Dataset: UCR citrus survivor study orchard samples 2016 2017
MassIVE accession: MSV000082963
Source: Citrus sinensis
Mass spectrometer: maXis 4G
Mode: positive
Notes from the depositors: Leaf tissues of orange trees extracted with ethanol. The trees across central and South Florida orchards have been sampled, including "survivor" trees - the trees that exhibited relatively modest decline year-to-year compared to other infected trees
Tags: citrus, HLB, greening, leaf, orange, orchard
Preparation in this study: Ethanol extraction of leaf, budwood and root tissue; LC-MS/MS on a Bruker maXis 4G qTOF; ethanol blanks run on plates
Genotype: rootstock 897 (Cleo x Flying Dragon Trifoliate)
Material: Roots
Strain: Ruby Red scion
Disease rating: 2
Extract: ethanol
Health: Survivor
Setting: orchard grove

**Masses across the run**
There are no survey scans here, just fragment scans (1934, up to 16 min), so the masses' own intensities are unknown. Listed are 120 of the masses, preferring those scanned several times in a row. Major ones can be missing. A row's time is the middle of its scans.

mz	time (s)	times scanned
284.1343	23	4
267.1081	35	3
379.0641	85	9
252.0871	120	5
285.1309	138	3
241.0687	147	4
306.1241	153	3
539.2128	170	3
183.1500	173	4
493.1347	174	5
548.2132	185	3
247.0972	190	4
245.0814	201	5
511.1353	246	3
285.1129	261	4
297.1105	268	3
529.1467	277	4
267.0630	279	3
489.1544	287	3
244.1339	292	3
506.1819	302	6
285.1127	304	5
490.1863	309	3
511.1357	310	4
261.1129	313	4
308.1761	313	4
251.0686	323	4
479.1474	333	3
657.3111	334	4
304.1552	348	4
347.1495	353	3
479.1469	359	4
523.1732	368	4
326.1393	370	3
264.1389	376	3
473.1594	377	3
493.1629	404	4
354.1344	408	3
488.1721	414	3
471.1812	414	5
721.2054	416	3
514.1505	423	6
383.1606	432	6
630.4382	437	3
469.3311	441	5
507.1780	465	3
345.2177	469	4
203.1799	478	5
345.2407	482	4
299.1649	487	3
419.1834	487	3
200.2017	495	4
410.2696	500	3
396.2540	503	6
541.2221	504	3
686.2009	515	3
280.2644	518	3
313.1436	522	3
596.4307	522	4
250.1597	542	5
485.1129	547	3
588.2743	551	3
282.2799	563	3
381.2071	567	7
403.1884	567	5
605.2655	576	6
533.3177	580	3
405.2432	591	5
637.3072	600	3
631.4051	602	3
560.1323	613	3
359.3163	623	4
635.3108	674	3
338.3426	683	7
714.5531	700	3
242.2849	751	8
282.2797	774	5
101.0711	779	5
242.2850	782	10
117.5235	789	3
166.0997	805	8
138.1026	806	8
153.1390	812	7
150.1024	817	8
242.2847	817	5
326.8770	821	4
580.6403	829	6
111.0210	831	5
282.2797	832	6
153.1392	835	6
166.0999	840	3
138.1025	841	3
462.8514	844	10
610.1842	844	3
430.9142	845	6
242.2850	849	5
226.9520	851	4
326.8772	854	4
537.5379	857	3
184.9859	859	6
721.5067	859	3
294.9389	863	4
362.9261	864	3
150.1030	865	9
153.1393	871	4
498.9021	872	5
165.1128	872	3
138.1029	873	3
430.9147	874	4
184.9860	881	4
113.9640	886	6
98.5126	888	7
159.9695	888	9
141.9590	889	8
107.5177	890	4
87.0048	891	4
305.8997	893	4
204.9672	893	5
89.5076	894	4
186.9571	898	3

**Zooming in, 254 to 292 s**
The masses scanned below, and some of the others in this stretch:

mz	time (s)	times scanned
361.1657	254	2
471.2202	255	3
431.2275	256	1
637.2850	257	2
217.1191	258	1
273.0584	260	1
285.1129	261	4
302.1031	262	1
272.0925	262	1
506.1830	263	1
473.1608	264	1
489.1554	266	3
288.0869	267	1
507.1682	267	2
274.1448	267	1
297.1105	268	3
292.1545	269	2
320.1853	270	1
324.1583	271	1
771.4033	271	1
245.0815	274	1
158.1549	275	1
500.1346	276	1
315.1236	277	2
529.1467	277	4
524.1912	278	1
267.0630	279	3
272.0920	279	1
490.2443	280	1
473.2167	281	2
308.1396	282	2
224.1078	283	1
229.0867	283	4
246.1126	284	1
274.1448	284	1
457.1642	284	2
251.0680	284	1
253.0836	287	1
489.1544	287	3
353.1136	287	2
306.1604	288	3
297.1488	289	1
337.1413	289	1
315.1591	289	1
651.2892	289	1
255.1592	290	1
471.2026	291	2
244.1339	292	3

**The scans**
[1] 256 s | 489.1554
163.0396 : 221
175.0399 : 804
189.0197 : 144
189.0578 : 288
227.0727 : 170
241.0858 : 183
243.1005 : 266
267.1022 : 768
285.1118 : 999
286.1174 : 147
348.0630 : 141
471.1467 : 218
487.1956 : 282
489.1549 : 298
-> Tentative composition C28H25O8+. This scan alone may not settle the call.
Peak formulas, by exact mass:
163.0396: C9H7O3+
175.0399: C10H7O3+
227.0727: C14H11O3+
241.0858: C15H13O3+
243.1005: C15H15O3+
267.1022: C17H15O3+
285.1118: C17H17O4+
471.1467: C28H23O7+ loss of H2O
489.1549: precursor

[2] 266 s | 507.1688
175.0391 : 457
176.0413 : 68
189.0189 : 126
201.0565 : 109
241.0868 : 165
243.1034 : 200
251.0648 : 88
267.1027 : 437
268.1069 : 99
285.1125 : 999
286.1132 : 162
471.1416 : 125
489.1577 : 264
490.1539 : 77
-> Neutral losses: H2O to 489.1577. Tentative formulas, best first: C23H25F2N4O7+ 0.11. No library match.

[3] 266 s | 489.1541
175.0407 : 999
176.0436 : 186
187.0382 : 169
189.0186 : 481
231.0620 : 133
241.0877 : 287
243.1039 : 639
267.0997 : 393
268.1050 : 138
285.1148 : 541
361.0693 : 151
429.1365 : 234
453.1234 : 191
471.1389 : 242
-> Neutral losses: C2H4O2 to 429.1365. Formula: undetermined. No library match.

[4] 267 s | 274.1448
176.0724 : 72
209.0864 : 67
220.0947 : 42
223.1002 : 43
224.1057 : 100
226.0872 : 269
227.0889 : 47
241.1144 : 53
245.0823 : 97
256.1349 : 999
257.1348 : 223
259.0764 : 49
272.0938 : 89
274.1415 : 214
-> C16H20NO3+; most likely C16H19NO3 as [M+H]+. No structure assigned. Class: Quinolines and derivatives.
Peak formulas, by exact mass:
176.0724: C10H10NO2+ loss of C6H10O
224.1057: C15H14NO+
226.0872: C14H12NO2+
256.1349: C16H18NO2+ loss of H2O
274.1415: precursor

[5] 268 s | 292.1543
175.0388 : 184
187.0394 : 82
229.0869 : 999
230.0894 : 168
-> C16H22NO4+; most likely C16H18O4 as [M+NH4]+. No structure assigned. Class: Coumarins and derivatives.
Peak formulas, by exact mass:
175.0388: C10H7O3+
229.0869: C14H13O3+

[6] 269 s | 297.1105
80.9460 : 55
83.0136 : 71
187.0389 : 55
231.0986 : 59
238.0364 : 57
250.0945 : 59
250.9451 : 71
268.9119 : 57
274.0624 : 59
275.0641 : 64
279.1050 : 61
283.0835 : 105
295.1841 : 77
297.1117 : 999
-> Appears at about the same time as scan 5, and the two masses fit one molecule, C16H18O4, as [M+NH4]+ there and [M+Na]+ here. So this ion is probably C16H18NaO4+.

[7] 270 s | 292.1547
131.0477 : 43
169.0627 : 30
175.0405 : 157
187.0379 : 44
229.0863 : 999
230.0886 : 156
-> Tentative composition C16H22NO4+. Another ion of the same compound would help confirm this.
Peak formulas, by exact mass:
175.0405: C10H7O3+
229.0863: C14H13O3+

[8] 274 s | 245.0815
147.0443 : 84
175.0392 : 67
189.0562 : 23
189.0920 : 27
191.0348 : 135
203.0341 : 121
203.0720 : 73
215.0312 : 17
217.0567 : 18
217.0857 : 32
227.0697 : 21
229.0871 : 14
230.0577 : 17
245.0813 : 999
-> C14H13O4+; most likely C14H12O4 as [M+H]+. No structure assigned. Class: Coumarins and derivatives.
Peak formulas, by exact mass:
147.0443: C9H7O2+ loss of C5H6O2
175.0392: C10H7O3+ loss of C4H6O
189.0562: C11H9O3+ loss of C3H4O
189.0920: C12H13O2+ loss of C2O2
191.0348: C10H7O4+ loss of C4H6
203.0341: C11H7O4+ loss of C3H6
203.0720: C12H11O3+ loss of C2H2O
217.0857: C13H13O3+ loss of CO
227.0697: C14H11O3+ loss of H2O
245.0813: precursor

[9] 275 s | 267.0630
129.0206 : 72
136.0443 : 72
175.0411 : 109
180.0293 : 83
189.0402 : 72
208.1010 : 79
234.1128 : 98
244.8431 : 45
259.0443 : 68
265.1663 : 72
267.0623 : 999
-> Ion formula C14H12NaO4+; adduct and structure open. Another ion of the same compound would help confirm this.

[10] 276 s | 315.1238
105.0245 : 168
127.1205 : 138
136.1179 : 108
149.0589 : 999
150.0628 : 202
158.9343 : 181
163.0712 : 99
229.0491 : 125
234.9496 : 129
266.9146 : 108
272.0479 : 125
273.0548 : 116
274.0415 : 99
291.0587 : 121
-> Tentative composition C18H19O5+. This scan alone may not settle the call. Much of the strong signal is not assigned to this ion.

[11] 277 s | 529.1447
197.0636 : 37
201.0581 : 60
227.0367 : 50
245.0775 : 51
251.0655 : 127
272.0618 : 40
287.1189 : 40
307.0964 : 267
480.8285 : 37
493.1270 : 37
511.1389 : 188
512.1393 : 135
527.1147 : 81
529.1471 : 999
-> Neutral losses: H2O to 511.1389, 2 H2O to 493.1270. Formula: undetermined. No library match.

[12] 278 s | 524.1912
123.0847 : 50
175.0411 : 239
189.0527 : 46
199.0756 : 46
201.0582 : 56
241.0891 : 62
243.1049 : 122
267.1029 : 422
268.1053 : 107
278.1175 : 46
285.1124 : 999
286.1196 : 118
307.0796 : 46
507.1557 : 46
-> Tentative formulas, best first: C28H30NO9+ 0.31. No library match.

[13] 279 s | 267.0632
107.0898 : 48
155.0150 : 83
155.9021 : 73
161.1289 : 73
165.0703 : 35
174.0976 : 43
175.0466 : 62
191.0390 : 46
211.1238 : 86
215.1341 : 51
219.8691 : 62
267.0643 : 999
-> Ion formula C14H12NaO4+; adduct and structure open. Another ion of the same compound would help confirm this.

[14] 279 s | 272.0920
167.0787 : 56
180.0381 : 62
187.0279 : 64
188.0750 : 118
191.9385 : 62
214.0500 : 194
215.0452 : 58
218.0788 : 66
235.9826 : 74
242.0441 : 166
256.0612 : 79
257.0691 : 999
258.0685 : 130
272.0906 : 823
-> C15H14NO4+; most likely C15H13NO4 as [M+H]+. No structure assigned.
Peak formulas, by exact mass:
214.0500: C12H8NO3+ loss of C3H6O
242.0441: C13H8NO4+ loss of C2H6
256.0612: C14H10NO4+ loss of CH4
272.0906: precursor

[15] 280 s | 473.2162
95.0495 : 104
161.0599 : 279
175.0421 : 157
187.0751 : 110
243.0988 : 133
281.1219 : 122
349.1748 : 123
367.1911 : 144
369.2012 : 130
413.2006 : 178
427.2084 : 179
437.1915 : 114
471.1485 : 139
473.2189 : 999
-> Tentative composition C26H33O8+. This scan alone may not settle the call.

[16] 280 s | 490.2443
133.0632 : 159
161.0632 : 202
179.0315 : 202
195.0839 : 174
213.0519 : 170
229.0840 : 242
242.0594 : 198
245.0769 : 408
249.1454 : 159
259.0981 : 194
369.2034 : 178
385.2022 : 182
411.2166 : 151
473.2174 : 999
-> Tentative composition C26H36NO8+. This scan alone may not settle the call.

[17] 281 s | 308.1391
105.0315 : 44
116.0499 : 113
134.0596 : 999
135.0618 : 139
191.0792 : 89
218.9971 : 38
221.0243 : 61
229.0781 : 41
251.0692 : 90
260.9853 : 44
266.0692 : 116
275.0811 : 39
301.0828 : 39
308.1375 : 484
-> C18H18N3O2+; most likely C18H17N3O2 as [M+H]+. No structure assigned.
Peak formulas, by exact mass:
116.0499: C8H6N+
134.0596: C8H8NO+
229.0781: C16H9N2+
308.1375: precursor
Chance of each structure for C18H17N3O2 [M+H]+:
Anitrazafen, COc1ccc(-c2nnc(C)nc2-c2ccc(OC)cc2)cc1, p=36%
CNc1ccccc1C(=O)NCC(=O)c1c[nH]c2ccccc12 (in silico), p=7%
other, p=57%

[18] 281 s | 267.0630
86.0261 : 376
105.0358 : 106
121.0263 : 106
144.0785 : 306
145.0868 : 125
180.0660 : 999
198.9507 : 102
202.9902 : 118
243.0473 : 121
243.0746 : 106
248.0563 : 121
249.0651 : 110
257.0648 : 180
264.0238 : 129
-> Tentative composition C14H12NaO4+. Another ion of the same compound would help confirm this. Much of the strong signal is not assigned to this ion.

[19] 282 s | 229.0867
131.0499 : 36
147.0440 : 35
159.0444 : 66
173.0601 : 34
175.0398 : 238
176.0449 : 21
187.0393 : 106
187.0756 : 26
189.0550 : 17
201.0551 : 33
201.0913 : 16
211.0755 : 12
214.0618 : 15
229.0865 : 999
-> Ion formula C14H13O3+; adduct and structure open.
Peak formulas, by exact mass:
131.0499: C9H7O+ loss of C5H6O2
147.0440: C9H7O2+ loss of C5H6O
159.0444: C10H7O2+ loss of C4H6O
173.0601: C11H9O2+ loss of C3H4O
175.0398: C10H7O3+ loss of C4H6
187.0393: C11H7O3+ loss of C3H6
187.0756: C12H11O2+ loss of C2H2O
189.0550: C11H9O3+ loss of C3H4
201.0551: C12H9O3+ loss of C2H4
201.0913: C13H13O2+ loss of CO
211.0755: C14H11O2+ loss of H2O
229.0865: precursor

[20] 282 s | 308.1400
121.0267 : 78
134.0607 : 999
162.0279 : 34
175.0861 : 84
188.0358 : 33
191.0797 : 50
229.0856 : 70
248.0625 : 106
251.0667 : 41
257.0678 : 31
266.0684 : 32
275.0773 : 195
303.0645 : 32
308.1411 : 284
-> C18H18N3O2+; most likely C18H17N3O2 as [M+H]+. No structure assigned.
Peak formulas, by exact mass:
134.0607: C8H8NO+
175.0861: C10H11N2O+
308.1411: precursor
Chance of each structure for C18H17N3O2 [M+H]+:
Anitrazafen, COc1ccc(-c2nnc(C)nc2-c2ccc(OC)cc2)cc1, p=36%
CNc1ccccc1C(=O)NCC(=O)c1c[nH]c2ccccc12 (in silico), p=7%
other, p=57%

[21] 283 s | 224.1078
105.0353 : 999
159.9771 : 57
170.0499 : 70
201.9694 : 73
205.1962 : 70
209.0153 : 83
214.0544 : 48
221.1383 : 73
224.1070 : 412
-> Ion formula C15H14NO+; adduct and structure open. This scan alone may not settle the call. Much of the strong signal is not assigned to this ion.

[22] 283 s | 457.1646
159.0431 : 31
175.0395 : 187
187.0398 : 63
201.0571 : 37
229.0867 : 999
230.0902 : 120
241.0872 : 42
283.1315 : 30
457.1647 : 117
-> Tentative composition C28H25O6+. Another ion of the same compound would help confirm this.
Peak formulas, by exact mass:
175.0395: C10H7O3+
187.0398: C11H7O3+
229.0867: C14H13O3+
241.0872: C15H13O3+
457.1647: precursor

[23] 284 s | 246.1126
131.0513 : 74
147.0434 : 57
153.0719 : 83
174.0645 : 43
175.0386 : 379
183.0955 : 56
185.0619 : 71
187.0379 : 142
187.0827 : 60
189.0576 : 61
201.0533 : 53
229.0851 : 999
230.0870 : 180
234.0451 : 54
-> Ion formula C14H16NO3+; adduct and structure open.
Peak formulas, by exact mass:
147.0434: C9H7O2+ loss of C5H9NO
175.0386: C10H7O3+ loss of C4H9N
185.0619: C12H9O2+ loss of C2H7NO
229.0851: C14H13O3+ loss of NH3
Chance of each structure:
Seselin, CC1(C)C=Cc2c(ccc3ccc(=O)oc23)O1 as [M+NH4]+, p=9%
3-amino-2,2-dimethyl-3,4-dihydropyrano[3,2-g]chromen-8-one, CC1(C)Oc2cc3oc(=O)ccc3cc2CC1N as [M+H]+, p=8%
2,2-dimethylpyrano[3,2-h]chromen-9-one, CC1(C)C=Cc2ccc3ccc(=O)oc3c2O1 as [M+NH4]+, p=4%
angenomalin, C=C(C)C1Cc2c(ccc3ccc(=O)oc23)O1 as [M+NH4]+, p=3%
other, p=76%

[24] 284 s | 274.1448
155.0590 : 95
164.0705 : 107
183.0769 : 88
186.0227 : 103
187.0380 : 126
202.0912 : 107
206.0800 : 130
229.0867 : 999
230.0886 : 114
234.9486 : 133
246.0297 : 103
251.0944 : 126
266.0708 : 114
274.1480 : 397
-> Tentative composition C16H20NO3+. This scan alone may not settle the call.
Peak formulas, by exact mass:
164.0705: C9H10NO2+
187.0380: C11H7O3+ loss of C5H13N
206.0800: C11H12NO3+ loss of C5H8
229.0867: C14H13O3+ loss of C2H7N
Chance of each structure:
Edulinine, COc1c(CC(O)C(C)(C)O)c(=O)n(C)c2ccccc12 as [M+H-H2O]+, p=27%
C=C(C)C(O)Cc1c(OC)c2ccccc2n(C)c1=O as [M+H]+, p=6%
Orijanone, COc1c(CC(=O)C(C)C)c(=O)n(C)c2ccccc12 as [M+H]+, p=4%
other, p=63%

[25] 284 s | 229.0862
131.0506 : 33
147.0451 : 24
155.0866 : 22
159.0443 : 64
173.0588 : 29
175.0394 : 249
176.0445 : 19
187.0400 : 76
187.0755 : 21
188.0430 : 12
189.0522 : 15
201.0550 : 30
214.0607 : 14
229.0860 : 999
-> Ion formula C14H13O3+; adduct and structure open.
Peak formulas, by exact mass:
131.0506: C9H7O+ loss of C5H6O2
147.0451: C9H7O2+ loss of C5H6O
155.0866: C12H11+ loss of C2H2O3
159.0443: C10H7O2+ loss of C4H6O
173.0588: C11H9O2+ loss of C3H4O
175.0394: C10H7O3+ loss of C4H6
187.0400: C11H7O3+ loss of C3H6
187.0755: C12H11O2+ loss of C2H2O
201.0550: C12H9O3+ loss of C2H4
229.0860: precursor

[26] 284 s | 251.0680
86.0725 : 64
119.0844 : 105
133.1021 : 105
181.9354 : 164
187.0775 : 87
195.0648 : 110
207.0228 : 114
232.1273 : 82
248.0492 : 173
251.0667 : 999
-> Ion formula C14H12NaO3+; adduct and structure open. Another ion of the same compound would help confirm this.

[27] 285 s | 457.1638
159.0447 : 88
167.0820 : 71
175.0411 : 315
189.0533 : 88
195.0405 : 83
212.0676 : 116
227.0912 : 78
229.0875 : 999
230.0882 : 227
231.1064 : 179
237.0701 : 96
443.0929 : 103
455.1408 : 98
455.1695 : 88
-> Ion formula C28H25O6+; adduct and structure open. Another ion of the same compound would help confirm this.
Peak formulas, by exact mass:
159.0447: C10H7O2+
175.0411: C10H7O3+
227.0912: C11H15O5+
229.0875: C14H13O3+

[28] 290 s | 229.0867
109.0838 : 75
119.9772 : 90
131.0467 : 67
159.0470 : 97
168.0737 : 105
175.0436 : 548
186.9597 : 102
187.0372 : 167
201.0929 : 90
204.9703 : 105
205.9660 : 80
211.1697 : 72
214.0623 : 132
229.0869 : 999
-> Tentative composition C14H13O3+.

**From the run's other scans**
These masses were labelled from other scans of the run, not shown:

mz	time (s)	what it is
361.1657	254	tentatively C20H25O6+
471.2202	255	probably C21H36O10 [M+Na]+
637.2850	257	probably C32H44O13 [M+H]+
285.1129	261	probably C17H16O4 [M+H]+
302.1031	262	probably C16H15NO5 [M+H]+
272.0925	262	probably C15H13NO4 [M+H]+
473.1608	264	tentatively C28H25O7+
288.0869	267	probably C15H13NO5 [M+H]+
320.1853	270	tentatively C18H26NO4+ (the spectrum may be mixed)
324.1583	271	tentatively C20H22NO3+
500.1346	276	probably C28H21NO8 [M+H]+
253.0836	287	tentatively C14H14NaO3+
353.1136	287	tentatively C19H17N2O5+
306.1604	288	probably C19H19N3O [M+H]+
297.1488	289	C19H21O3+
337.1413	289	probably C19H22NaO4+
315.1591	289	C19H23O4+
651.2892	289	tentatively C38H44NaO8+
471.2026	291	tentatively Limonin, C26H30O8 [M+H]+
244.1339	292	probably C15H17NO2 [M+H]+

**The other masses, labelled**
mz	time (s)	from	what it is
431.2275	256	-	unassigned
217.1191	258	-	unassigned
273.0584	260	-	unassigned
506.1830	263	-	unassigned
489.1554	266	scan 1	tentatively C28H25O8+
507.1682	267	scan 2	unassigned
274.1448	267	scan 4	probably C16H19NO3 [M+H]+
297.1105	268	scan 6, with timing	probably [M+Na]+ of the molecule that gives 292.1545 (C16H18O4)
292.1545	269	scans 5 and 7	probably C16H18O4 [M+NH4]+
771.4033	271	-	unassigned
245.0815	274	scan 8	probably C14H12O4 [M+H]+
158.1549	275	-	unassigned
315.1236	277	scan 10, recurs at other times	tentatively C18H19O5+ (the spectrum may be mixed) (perhaps background, or a peak's tail)
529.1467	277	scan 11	unassigned
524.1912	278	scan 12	unassigned
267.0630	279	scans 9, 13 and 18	probably C14H12NaO4+
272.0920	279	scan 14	probably C15H13NO4 [M+H]+
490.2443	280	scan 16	tentatively C26H36NO8+
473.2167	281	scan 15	tentatively C26H33O8+
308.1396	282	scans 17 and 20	probably C18H17N3O2 [M+H]+
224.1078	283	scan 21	probably C15H14NO+ (the spectrum may be mixed)
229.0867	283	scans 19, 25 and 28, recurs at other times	C14H13O3+ (perhaps background, or a peak's tail)
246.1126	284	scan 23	C14H16NO3+
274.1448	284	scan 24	tentatively C16H20NO3+
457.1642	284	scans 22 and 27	tentatively C28H25O6+
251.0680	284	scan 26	probably C14H12NaO3+
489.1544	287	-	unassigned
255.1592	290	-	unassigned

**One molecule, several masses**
- At 269 s, 2 masses probably come from one molecule, C16H18O4: 292.1545 [M+NH4]+ and 297.1105 [M+Na]+.